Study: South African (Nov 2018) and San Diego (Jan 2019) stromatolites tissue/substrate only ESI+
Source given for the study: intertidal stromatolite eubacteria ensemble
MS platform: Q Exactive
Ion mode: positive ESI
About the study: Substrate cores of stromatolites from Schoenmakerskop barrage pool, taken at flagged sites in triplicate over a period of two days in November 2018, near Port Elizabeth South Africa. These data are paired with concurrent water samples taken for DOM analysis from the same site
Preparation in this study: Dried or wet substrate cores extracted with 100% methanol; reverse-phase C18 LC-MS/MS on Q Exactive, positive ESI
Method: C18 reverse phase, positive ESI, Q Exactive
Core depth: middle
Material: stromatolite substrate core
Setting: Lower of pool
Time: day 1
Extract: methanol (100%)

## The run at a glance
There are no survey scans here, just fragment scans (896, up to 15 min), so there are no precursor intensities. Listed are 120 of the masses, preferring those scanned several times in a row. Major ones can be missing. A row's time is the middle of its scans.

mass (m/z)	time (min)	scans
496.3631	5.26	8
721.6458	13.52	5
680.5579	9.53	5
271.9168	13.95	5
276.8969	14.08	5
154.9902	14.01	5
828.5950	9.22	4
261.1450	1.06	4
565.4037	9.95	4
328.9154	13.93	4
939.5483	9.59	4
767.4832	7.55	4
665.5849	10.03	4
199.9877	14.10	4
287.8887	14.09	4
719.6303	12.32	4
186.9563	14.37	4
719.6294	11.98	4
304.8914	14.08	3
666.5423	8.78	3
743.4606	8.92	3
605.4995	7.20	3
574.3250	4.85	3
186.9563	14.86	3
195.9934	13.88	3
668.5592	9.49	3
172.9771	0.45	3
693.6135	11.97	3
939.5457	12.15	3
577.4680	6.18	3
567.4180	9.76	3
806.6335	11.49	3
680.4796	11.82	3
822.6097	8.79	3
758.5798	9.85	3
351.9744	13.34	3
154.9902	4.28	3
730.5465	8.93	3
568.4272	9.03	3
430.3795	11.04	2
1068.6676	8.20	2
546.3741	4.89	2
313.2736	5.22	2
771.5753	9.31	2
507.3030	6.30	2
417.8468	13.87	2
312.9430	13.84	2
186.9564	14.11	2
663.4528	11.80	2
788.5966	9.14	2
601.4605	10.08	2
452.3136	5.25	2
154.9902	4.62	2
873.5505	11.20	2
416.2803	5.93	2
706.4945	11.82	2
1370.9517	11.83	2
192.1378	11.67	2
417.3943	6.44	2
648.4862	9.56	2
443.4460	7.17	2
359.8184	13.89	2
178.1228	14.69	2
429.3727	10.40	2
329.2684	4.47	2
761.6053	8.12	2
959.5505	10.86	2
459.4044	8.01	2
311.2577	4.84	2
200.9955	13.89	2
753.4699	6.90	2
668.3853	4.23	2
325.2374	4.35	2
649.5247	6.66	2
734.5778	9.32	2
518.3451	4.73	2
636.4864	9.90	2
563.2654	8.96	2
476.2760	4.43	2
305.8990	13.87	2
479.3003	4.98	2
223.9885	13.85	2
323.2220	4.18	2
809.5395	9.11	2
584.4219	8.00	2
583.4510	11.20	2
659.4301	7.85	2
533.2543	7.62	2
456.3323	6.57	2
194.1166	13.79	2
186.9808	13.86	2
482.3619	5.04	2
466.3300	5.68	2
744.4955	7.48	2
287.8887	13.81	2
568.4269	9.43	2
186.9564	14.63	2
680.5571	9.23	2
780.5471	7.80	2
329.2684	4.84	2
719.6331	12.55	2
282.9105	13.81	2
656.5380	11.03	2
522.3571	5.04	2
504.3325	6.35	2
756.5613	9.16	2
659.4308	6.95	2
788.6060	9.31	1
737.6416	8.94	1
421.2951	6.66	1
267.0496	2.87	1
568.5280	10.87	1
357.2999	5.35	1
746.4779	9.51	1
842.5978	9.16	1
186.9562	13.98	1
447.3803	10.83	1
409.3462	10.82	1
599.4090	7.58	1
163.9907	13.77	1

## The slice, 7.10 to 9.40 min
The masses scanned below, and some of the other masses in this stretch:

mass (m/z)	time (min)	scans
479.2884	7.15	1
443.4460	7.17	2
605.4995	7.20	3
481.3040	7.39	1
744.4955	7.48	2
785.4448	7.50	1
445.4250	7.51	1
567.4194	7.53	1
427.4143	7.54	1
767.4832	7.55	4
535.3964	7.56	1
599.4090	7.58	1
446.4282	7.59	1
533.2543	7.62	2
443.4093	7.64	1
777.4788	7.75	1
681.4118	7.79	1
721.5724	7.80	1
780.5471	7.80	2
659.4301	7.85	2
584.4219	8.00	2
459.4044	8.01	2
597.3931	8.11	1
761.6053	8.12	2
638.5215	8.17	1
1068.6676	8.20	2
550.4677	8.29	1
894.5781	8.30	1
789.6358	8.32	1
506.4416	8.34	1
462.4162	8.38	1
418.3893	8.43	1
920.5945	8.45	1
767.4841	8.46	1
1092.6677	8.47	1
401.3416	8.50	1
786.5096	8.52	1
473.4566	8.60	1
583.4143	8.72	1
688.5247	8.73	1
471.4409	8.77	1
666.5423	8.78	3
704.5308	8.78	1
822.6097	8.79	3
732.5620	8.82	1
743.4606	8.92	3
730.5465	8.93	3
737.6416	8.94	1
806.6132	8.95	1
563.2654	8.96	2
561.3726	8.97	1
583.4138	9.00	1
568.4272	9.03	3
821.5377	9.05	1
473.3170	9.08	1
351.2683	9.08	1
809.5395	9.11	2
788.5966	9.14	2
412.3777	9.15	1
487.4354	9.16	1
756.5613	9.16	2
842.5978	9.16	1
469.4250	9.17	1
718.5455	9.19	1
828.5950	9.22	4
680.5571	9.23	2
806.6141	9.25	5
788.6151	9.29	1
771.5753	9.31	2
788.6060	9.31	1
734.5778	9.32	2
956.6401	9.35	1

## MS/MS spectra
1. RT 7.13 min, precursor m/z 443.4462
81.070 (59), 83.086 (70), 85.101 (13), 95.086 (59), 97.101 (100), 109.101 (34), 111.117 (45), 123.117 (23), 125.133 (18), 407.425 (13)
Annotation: Likely formula C28H58O3 ([M+H]+, ion C28H59O3+). Estimated probability 0.99. Class: Fatty Acyls.
Ranked candidates for C28H58O3 [M+H]+:
- 0.17 octacosane-1,10,28-triol, OCCCCCCCCCCCCCCCCCCC(O)CCCCCCCCCO
- 0.06 octacosane-1,3,27-triol, CC(O)CCCCCCCCCCCCCCCCCCCCCCCC(O)CCO
- 0.77 not listed
Assigned peaks:
- m/z 81.070 C6H9+
- m/z 83.086 C6H11+
- m/z 85.101 C6H13+
- m/z 95.086 C7H11+
- m/z 97.101 C7H13+
- m/z 109.101 C8H13+
- m/z 111.117 C8H15+
- m/z 123.117 C9H15+
- m/z 125.133 C9H17+
- m/z 407.425 C28H55O+ (loss of 2 H2O)

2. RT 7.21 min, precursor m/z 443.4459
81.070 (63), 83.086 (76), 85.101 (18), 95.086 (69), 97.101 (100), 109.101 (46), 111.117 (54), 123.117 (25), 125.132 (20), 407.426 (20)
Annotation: Likely formula C28H58O3 ([M+H]+, ion C28H59O3+). Estimated probability 0.99. Class: Fatty Acyls.
Ranked candidates for C28H58O3 [M+H]+:
- 0.17 octacosane-1,10,28-triol, OCCCCCCCCCCCCCCCCCCC(O)CCCCCCCCCO
- 0.06 octacosane-1,3,27-triol, CC(O)CCCCCCCCCCCCCCCCCCCCCCCC(O)CCO
- 0.77 not listed
Assigned peaks:
- m/z 81.070 C6H9+
- m/z 83.086 C6H11+
- m/z 85.101 C6H13+
- m/z 95.086 C7H11+
- m/z 97.101 C7H13+
- m/z 109.101 C8H13+
- m/z 111.117 C8H15+
- m/z 123.117 C9H15+
- m/z 125.132 C9H17+
- m/z 407.426 C28H55O+ (loss of 2 H2O)

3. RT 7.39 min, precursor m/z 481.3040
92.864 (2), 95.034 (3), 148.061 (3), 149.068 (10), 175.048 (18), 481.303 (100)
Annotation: Ranked ion formulas (unconfirmed): C27H42N2NaO4+ 0.10. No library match.

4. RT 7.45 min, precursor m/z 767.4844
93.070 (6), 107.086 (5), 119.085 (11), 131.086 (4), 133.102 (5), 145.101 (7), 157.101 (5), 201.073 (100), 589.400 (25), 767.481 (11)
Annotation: Likely formula C47H68O7 ([M+Na]+, ion C47H68NaO7+). Estimated probability 0.92. Class: Prenol lipids.
Assigned peaks:
- m/z 93.070 C7H9+
- m/z 107.086 C8H11+
- m/z 119.085 C9H11+
- m/z 133.102 C10H13+
- m/z 145.101 C11H13+
- m/z 157.101 C12H13+
- m/z 201.073 C7H14NaO5+
- m/z 589.400 C40H54NaO2+
- m/z 767.481 C47H68NaO7+ precursor

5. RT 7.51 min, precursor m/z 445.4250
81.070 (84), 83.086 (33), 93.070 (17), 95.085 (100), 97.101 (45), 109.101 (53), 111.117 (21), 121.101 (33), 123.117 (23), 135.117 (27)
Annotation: Likely formula C27H56O4 ([M+H]+, ion C27H57O4+). Estimated probability 0.99. Class: Fatty Acyls.
Assigned peaks:
- m/z 81.070 C6H9+
- m/z 83.086 C6H11+
- m/z 93.070 C7H9+
- m/z 95.085 C7H11+
- m/z 97.101 C7H13+
- m/z 109.101 C8H13+
- m/z 111.117 C8H15+
- m/z 121.101 C9H13+
- m/z 123.117 C9H15+
- m/z 135.117 C10H15+

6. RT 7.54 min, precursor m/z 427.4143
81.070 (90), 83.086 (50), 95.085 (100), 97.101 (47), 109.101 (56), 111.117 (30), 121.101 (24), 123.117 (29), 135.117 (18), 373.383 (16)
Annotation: Comes out with scan 5, and together they fit one molecule, C27H56O4, as [M+H]+ there and [M+H-H2O]+ here. The ion is then C27H55O3+.
Assigned peaks:
- m/z 81.070 C6H9+
- m/z 83.086 C6H11+
- m/z 95.085 C7H11+
- m/z 97.101 C7H13+
- m/z 109.101 C8H13+
- m/z 111.117 C8H15+
- m/z 121.101 C9H13+
- m/z 123.117 C9H15+
- m/z 135.117 C10H15+
- m/z 373.383 C27H49+ (loss of 3 H2O)

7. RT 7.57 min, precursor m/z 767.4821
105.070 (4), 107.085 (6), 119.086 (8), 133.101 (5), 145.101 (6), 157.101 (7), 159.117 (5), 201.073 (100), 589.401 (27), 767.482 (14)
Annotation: Likely formula C47H68O7 ([M+Na]+, ion C47H68NaO7+). Estimated probability 0.91. Class: Prenol lipids.
Assigned peaks:
- m/z 105.070 C8H9+
- m/z 107.085 C8H11+
- m/z 119.086 C9H11+
- m/z 133.101 C10H13+
- m/z 145.101 C11H13+
- m/z 157.101 C12H13+
- m/z 159.117 C12H15+
- m/z 201.073 C7H14NaO5+
- m/z 589.401 C40H54NaO2+
- m/z 767.482 C47H68NaO7+ precursor

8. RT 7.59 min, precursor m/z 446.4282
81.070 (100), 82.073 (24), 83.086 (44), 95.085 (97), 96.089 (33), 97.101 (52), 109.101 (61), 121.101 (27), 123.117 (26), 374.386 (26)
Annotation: Small ions: 123.117 C9H15+, 121.101 C9H13+, 109.101 C8H13+, 97.101 C7H13+, 95.085 C7H11+, 83.086 C6H11+, 81.070 C6H9+. Formula: undetermined. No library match.

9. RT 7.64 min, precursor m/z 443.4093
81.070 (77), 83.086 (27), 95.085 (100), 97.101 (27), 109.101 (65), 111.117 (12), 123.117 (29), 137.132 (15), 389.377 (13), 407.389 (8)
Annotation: Likely formula C27H54O4 ([M+H]+, ion C27H55O4+). Estimated probability 0.94.
Assigned peaks:
- m/z 81.070 C6H9+
- m/z 83.086 C6H11+
- m/z 95.085 C7H11+
- m/z 97.101 C7H13+
- m/z 109.101 C8H13+
- m/z 111.117 C8H15+
- m/z 123.117 C9H15+
- m/z 137.132 C10H17+
- m/z 389.377 C27H49O+ (loss of 3 H2O)
- m/z 407.389 C27H51O2+ (loss of 2 H2O)

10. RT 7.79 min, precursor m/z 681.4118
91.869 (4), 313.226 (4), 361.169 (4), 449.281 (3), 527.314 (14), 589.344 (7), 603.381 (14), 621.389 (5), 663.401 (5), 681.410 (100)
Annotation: Likely formula C42H58O6 ([M+Na]+, ion C42H58NaO6+). Estimated probability 0.94. Class: Prenol lipids.
Assigned peaks:
- m/z 449.281 C31H38NaO+
- m/z 621.389 C40H54NaO4+ (loss of C2H4O2)
- m/z 663.401 C42H56NaO5+ (loss of H2O)
- m/z 681.410 C42H58NaO6+ precursor

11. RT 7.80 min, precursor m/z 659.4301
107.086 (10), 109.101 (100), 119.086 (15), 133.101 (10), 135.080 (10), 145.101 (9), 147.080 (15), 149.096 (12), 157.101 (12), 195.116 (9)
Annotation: Appears at about the same time as scan 10, and the two masses fit one molecule, C42H58O6, as [M+Na]+ there and [M+H]+ here. [M+H]+, C42H58O6, CC(=O)OC1CC(C)(C)C(=C=CC(C)=CC=CC(C)=CC=CC=C(C)C=CC=C(C)C(=O)CC23OC2(C)CC(O)CC3(C)C)C(C)(O)C1, Fucoxanthin [level 2] A positional isomer or stereoisomer could give the same spectrum. Class: Lipids and lipid-like molecules / Prenol lipids.
Assigned peaks:
- m/z 107.086 C8H11+
- m/z 109.101 C8H13+
- m/z 119.086 C9H11+
- m/z 133.101 C10H13+
- m/z 135.080 C9H11O+
- m/z 145.101 C11H13+
- m/z 147.080 C10H11O+
- m/z 149.096 C10H13O+
- m/z 157.101 C12H13+
- m/z 195.116 C15H15+

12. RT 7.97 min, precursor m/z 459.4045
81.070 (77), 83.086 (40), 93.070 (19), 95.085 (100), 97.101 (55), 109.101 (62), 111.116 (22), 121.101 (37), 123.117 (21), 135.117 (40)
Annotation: Likely formula C27H54O5 ([M+H]+, ion C27H55O5+). Estimated probability 0.99.
Assigned peaks:
- m/z 81.070 C6H9+
- m/z 83.086 C6H11+
- m/z 93.070 C7H9+
- m/z 95.085 C7H11+
- m/z 97.101 C7H13+
- m/z 109.101 C8H13+
- m/z 111.116 C8H15+
- m/z 121.101 C9H13+
- m/z 123.117 C9H15+
- m/z 135.117 C10H15+

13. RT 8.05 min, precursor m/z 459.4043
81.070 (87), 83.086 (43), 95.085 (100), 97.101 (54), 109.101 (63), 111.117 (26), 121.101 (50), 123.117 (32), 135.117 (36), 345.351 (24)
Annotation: Likely formula C27H54O5 ([M+H]+, ion C27H55O5+). Estimated probability 0.99.
Assigned peaks:
- m/z 81.070 C6H9+
- m/z 83.086 C6H11+
- m/z 95.085 C7H11+
- m/z 97.101 C7H13+
- m/z 109.101 C8H13+
- m/z 111.117 C8H15+
- m/z 121.101 C9H13+
- m/z 123.117 C9H15+
- m/z 135.117 C10H15+
- m/z 345.351 C25H45+

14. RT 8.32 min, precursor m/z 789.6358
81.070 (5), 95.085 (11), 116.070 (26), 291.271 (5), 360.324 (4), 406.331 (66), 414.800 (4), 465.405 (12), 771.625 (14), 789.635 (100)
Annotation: Precursor loses H2O to 771.625. Small ions: 116.070 C5H10NO2+, 95.085 C7H11+, 81.070 C6H9+. Formula: undetermined. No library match.

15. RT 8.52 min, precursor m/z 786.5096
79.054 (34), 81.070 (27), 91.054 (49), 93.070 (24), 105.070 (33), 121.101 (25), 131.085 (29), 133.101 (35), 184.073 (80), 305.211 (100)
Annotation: The ion is best explained as C45H73NO8P+.
Assigned peaks:
- m/z 79.054 C6H7+
- m/z 81.070 C6H9+
- m/z 91.054 C7H7+
- m/z 93.070 C7H9+
- m/z 105.070 C8H9+
- m/z 121.101 C9H13+
- m/z 131.085 C10H11+
- m/z 133.101 C10H13+
- m/z 184.073 C5H15NO4P+
- m/z 305.211 C19H29O3+

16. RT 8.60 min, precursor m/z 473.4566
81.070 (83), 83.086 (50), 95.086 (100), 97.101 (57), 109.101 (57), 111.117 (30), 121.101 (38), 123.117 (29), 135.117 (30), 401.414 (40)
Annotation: Likely formula C29H60O4 ([M+H]+, ion C29H61O4+). Estimated probability 0.99. Class: Fatty Acyls.
Assigned peaks:
- m/z 81.070 C6H9+
- m/z 83.086 C6H11+
- m/z 95.086 C7H11+
- m/z 97.101 C7H13+
- m/z 109.101 C8H13+
- m/z 111.117 C8H15+
- m/z 121.101 C9H13+
- m/z 123.117 C9H15+
- m/z 135.117 C10H15+
- m/z 401.414 C29H53+

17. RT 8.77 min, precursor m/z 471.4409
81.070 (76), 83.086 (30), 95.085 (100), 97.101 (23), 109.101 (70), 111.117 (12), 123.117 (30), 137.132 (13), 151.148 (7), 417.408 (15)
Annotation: Likely formula C29H58O4 ([M+H]+, ion C29H59O4+). Estimated probability 0.96.
Assigned peaks:
- m/z 81.070 C6H9+
- m/z 83.086 C6H11+
- m/z 95.085 C7H11+
- m/z 97.101 C7H13+
- m/z 109.101 C8H13+
- m/z 111.117 C8H15+
- m/z 123.117 C9H15+
- m/z 137.132 C10H17+
- m/z 151.148 C11H19+
- m/z 417.408 C29H53O+ (loss of 3 H2O)

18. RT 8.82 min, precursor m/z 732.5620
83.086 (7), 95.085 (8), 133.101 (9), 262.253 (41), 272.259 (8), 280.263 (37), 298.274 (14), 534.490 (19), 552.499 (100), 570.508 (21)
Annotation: Likely formula C40H77NO10 ([M+H]+, ion C40H78NO10+). Estimated probability 0.98. Class: Sphingolipids.
Assigned peaks:
- m/z 83.086 C6H11+
- m/z 95.085 C7H11+
- m/z 133.101 C10H13+
- m/z 262.253 C18H32N+
- m/z 272.259 C16H34NO2+
- m/z 280.263 C18H34NO+
- m/z 298.274 C18H36NO2+
- m/z 534.490 C34H64NO3+
- m/z 552.499 C34H66NO4+
- m/z 570.508 C34H68NO5+

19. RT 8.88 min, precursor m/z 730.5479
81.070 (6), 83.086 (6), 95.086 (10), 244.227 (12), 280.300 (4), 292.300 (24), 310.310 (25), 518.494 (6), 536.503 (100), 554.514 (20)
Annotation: Likely formula C40H75NO10 ([M+H]+, ion C40H76NO10+). Estimated probability 0.97. Class: Sphingolipids.
Ranked candidates for C40H75NO10 [M+H]+:
- 0.45 CCCCCCC=CCCCCCCCCCC(O)C(COC1OC(C(=O)O)C(O)C(O)C1O)NC(=O)C(O)CCCCCCCCCCCC
- 0.55 not listed
Assigned peaks:
- m/z 81.070 C6H9+
- m/z 83.086 C6H11+
- m/z 95.086 C7H11+
- m/z 244.227 C14H30NO2+
- m/z 292.300 C20H38N+
- m/z 310.310 C20H40NO+
- m/z 518.494 C34H64NO2+
- m/z 536.503 C34H66NO3+
- m/z 554.514 C34H68NO4+

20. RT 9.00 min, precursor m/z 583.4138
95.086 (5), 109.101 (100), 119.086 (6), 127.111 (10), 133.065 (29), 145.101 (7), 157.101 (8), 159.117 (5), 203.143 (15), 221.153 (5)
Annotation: Composition C40H55O3+; not identified further. Estimated probability 1.00. Class: Prenol lipids.
Assigned peaks:
- m/z 95.086 C7H11+
- m/z 109.101 C8H13+
- m/z 119.086 C9H11+
- m/z 127.111 C8H15O+
- m/z 133.065 C9H9O+
- m/z 145.101 C11H13+
- m/z 157.101 C12H13+
- m/z 159.117 C12H15+
- m/z 203.143 C14H19O+
- m/z 221.153 C14H21O2+

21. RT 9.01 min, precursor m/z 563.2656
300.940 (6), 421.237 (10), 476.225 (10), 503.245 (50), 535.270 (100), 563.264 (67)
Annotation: Ion formula probably C34H35N4O4+. Estimated probability 0.82. Class: Tetrapyrroles and derivatives.
Ranked candidates for C34H34N4O4 [M+H]+:
- 0.20 C=CC1=C(C)c2cc3[nH]c(cc4nc(cc5[nH]c(cc1n2)c(C)c5CCC(=O)O)C(CCOC=O)=C4C)c(C)c3C=C
- 0.80 not listed
Assigned peaks:
- m/z 535.270 C33H35N4O3+ (loss of CO)
- m/z 563.264 C34H35N4O4+ precursor

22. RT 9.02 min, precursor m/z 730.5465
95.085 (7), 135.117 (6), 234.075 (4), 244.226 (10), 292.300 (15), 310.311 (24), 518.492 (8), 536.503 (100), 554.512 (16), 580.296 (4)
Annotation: Likely formula C40H75NO10 ([M+H]+, ion C40H76NO10+). Estimated probability 0.97. Class: Sphingolipids.
Ranked candidates for C40H75NO10 [M+H]+:
- 0.45 CCCCCCC=CCCCCCCCCCC(O)C(COC1OC(C(=O)O)C(O)C(O)C1O)NC(=O)C(O)CCCCCCCCCCCC
- 0.55 not listed
Assigned peaks:
- m/z 95.085 C7H11+
- m/z 135.117 C10H15+
- m/z 234.075 C12H12NO4+
- m/z 244.226 C14H30NO2+
- m/z 292.300 C20H38N+
- m/z 310.311 C20H40NO+
- m/z 518.492 C34H64NO2+
- m/z 536.503 C34H66NO3+
- m/z 554.512 C34H68NO4+

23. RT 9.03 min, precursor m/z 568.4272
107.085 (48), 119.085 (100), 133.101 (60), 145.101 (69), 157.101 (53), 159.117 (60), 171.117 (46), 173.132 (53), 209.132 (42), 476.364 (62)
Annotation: Small ions: 173.132 C13H17+, 171.117 C13H15+, 159.117 C12H15+, 157.101 C12H13+, 145.101 C11H13+, 133.101 C10H13+, 119.085 C9H11+, 107.085 C8H11+. Ranked ion formulas (unconfirmed): C36H59NO2P+ 0.14. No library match.

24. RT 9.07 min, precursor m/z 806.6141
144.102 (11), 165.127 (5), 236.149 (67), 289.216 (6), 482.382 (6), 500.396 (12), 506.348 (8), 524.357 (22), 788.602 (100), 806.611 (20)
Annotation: Precursor loses H2O to 788.602. Small ions: 144.102 C7H14NO2+. Formula: undetermined. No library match.

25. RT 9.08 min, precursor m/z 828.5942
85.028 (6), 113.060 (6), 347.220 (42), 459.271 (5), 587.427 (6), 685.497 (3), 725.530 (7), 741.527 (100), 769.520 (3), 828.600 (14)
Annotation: Small ions: 113.060 C6H9O2+, 85.028 C4H5O2+. Formula: undetermined. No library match.

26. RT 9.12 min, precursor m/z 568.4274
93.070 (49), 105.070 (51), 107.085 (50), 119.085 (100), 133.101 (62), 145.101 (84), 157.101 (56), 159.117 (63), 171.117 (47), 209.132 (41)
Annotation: Small ions: 171.117 C13H15+, 159.117 C12H15+, 157.101 C12H13+, 145.101 C11H13+, 133.101 C10H13+, 119.085 C9H11+, 107.085 C8H11+, 105.070 C8H9+, 93.070 C7H9+. Ranked ion formulas (unconfirmed): C36H59NO2P+ 0.14. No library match.

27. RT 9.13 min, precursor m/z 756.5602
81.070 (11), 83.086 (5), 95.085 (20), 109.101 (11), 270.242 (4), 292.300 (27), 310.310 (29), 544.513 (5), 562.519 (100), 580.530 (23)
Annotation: [M+H]+ of C42H77NO10; a weak lead is CCCCC=CCCCCCCCCC(O)C(=O)NC(COC1OC(C(=O)O)C(O)C(O)C1O)C(O)CCCCCCCCCC=CCCCCCC or something close to it. Estimated probability 0.52. Class: Sphingolipids.
Ranked candidates for C42H77NO10 [M+H]+:
- 0.20 CCCCC=CCCCCCCCCC(O)C(=O)NC(COC1OC(C(=O)O)C(O)C(O)C1O)C(O)CCCCCCCCCC=CCCCCCC
- 0.80 not listed
Assigned peaks:
- m/z 81.070 C6H9+
- m/z 83.086 C6H11+
- m/z 95.085 C7H11+
- m/z 109.101 C8H13+
- m/z 270.242 C16H32NO2+
- m/z 292.300 C20H38N+
- m/z 310.310 C20H40NO+
- m/z 562.519 C36H68NO3+
- m/z 580.530 C36H70NO4+

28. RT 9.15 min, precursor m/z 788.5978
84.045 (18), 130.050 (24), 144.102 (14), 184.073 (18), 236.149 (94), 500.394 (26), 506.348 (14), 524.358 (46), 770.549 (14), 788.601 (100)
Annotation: Small ions: 144.102 C7H14NO2+, 130.050 C5H8NO3+, 84.045 C4H6NO+. Possible markers: 84.045 (glutamate or glutamine fragment). Formula: undetermined. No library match.

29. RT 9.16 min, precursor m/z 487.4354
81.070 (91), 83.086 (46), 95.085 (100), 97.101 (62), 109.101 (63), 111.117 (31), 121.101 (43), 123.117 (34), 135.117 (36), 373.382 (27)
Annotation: Likely formula C29H58O5 ([M+H]+, ion C29H59O5+). Estimated probability 0.83.
Assigned peaks:
- m/z 81.070 C6H9+
- m/z 83.086 C6H11+
- m/z 95.085 C7H11+
- m/z 97.101 C7H13+
- m/z 109.101 C8H13+
- m/z 111.117 C8H15+
- m/z 121.101 C9H13+
- m/z 123.117 C9H15+
- m/z 135.117 C10H15+
- m/z 373.382 C27H49+

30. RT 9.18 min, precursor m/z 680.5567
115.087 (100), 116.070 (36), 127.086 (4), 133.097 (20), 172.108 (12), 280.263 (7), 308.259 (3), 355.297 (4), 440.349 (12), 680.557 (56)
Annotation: Ion formula probably C39H74N3O6+. Estimated probability 0.58.
Assigned peaks:
- m/z 115.087 C5H11N2O+
- m/z 116.070 C5H10NO2+
- m/z 127.086 C6H11N2O+
- m/z 133.097 C5H13N2O2+
- m/z 172.108 C7H14N3O2+
- m/z 280.263 C18H34NO+
- m/z 680.557 C39H74N3O6+ precursor

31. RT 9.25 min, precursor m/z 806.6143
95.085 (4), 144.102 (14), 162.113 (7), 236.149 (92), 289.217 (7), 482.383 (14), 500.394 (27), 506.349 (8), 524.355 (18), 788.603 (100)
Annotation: Precursor loses H2O to 788.603. Small ions: 162.113 C7H16NO3+, 144.102 C7H14NO2+. Formula: undetermined. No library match.

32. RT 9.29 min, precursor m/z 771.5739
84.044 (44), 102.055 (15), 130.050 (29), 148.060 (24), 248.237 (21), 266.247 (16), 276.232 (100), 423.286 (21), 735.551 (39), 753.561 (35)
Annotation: Likely formula C42H78N2O10 ([M+H]+, ion C42H79N2O10+). Estimated probability 0.79.
Assigned peaks:
- m/z 84.044 C4H6NO+
- m/z 102.055 C4H8NO2+
- m/z 130.050 C5H8NO3+
- m/z 148.060 C5H10NO4+
- m/z 248.237 C17H30N+
- m/z 266.247 C17H32NO+
- m/z 276.232 C18H30NO+
- m/z 423.286 C23H39N2O5+
- m/z 735.551 C42H75N2O8+ (loss of 2 H2O)
- m/z 753.561 C42H77N2O9+ (loss of H2O)

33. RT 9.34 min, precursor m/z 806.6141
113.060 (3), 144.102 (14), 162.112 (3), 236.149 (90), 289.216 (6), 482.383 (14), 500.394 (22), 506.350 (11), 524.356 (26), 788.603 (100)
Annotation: Precursor loses H2O to 788.603. Small ions: 144.102 C7H14NO2+. Formula: undetermined. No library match.

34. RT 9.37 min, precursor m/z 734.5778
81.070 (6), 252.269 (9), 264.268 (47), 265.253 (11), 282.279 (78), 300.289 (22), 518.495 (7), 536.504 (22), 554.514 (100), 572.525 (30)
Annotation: Likely formula C40H79NO10 ([M+H]+, ion C40H80NO10+). Estimated probability 0.99. Class: Sphingolipids.
Assigned peaks:
- m/z 81.070 C6H9+
- m/z 252.269 C17H34N+
- m/z 264.268 C18H34N+
- m/z 265.253 C18H33O+
- m/z 282.279 C18H36NO+
- m/z 300.289 C18H38NO2+
- m/z 536.504 C34H66NO3+
- m/z 554.514 C34H68NO4+
- m/z 572.525 C34H70NO5+

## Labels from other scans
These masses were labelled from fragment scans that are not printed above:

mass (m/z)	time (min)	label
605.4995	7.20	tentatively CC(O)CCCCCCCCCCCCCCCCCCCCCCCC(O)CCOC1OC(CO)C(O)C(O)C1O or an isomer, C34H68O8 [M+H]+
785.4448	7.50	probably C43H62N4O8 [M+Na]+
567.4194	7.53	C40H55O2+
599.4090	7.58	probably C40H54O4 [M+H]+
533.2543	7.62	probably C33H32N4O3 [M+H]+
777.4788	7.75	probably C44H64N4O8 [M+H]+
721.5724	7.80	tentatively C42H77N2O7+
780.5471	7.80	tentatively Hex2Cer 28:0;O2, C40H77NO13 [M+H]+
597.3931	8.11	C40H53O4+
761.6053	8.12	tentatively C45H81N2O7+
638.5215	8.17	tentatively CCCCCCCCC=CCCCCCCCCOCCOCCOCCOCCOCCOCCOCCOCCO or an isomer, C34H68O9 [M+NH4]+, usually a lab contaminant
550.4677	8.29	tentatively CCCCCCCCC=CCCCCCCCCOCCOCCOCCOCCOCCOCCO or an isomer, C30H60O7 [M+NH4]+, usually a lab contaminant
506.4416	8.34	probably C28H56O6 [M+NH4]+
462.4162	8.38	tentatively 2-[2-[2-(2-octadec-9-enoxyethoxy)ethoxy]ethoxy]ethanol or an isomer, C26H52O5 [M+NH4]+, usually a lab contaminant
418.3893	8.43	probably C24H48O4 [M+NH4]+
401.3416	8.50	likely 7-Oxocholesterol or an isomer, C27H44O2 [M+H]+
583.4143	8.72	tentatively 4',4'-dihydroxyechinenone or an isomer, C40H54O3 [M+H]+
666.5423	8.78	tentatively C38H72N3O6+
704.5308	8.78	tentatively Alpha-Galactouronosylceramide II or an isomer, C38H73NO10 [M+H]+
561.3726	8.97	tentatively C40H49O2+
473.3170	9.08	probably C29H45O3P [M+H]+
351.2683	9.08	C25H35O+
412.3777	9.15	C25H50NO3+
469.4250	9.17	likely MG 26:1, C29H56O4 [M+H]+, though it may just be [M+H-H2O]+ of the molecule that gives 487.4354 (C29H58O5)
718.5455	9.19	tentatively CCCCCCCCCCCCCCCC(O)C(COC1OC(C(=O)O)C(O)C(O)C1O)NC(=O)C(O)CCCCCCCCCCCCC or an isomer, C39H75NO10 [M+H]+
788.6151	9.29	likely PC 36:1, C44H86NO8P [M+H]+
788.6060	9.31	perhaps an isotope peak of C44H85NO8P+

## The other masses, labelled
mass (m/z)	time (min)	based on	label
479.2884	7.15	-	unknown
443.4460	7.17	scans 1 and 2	probably C28H58O3 [M+H]+
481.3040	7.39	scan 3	unknown
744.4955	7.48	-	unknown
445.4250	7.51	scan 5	probably C27H56O4 [M+H]+
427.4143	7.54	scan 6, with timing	probably [M+H-H2O]+ of the molecule that gives 445.4250 (C27H56O4)
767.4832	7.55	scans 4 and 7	probably C47H68O7 [M+Na]+
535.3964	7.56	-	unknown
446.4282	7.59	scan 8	unknown
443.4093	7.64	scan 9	probably C27H54O4 [M+H]+
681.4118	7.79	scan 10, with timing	probably [M+Na]+ of the molecule that gives 659.4301 (putatively Fucoxanthin)
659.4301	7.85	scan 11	putatively Fucoxanthin, C42H58O6 [M+H]+
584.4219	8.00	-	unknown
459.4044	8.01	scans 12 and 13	probably C27H54O5 [M+H]+
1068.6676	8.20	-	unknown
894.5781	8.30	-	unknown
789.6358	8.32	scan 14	unknown
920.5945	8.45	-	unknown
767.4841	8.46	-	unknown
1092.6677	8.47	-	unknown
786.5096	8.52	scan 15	C45H73NO8P+
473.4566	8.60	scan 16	probably C29H60O4 [M+H]+
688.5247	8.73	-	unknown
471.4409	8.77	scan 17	probably C29H58O4 [M+H]+
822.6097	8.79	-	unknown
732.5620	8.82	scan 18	probably C40H77NO10 [M+H]+
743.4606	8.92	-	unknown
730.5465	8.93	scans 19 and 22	probably C40H75NO10 [M+H]+
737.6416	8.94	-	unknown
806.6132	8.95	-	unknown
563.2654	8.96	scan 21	tentatively C34H35N4O4+
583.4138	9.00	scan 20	C40H55O3+
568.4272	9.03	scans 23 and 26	unknown
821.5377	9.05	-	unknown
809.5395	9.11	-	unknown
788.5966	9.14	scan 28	unknown
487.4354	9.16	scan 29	probably C29H58O5 [M+H]+
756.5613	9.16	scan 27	tentatively CCCCC=CCCCCCCCCC(O)C(=O)NC(COC1OC(C(=O)O)C(O)C(O)C1O)C(O)CCCCCCCCCC=CCCCCCC or an isomer, C42H77NO10 [M+H]+
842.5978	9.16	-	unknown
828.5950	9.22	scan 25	unknown
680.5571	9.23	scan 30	tentatively C39H74N3O6+
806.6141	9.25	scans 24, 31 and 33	unknown
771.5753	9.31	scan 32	probably C42H78N2O10 [M+H]+
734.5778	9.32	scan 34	probably C40H79NO10 [M+H]+
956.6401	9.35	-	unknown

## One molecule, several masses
- At 7.51 min, 2 masses probably come from one molecule, C27H56O4: 445.4250 [M+H]+ and 427.4143 [M+H-H2O]+.
- At 7.85 min, 2 masses probably come from one molecule, putatively Fucoxanthin (C42H58O6): 659.4301 [M+H]+ and 681.4118 [M+Na]+.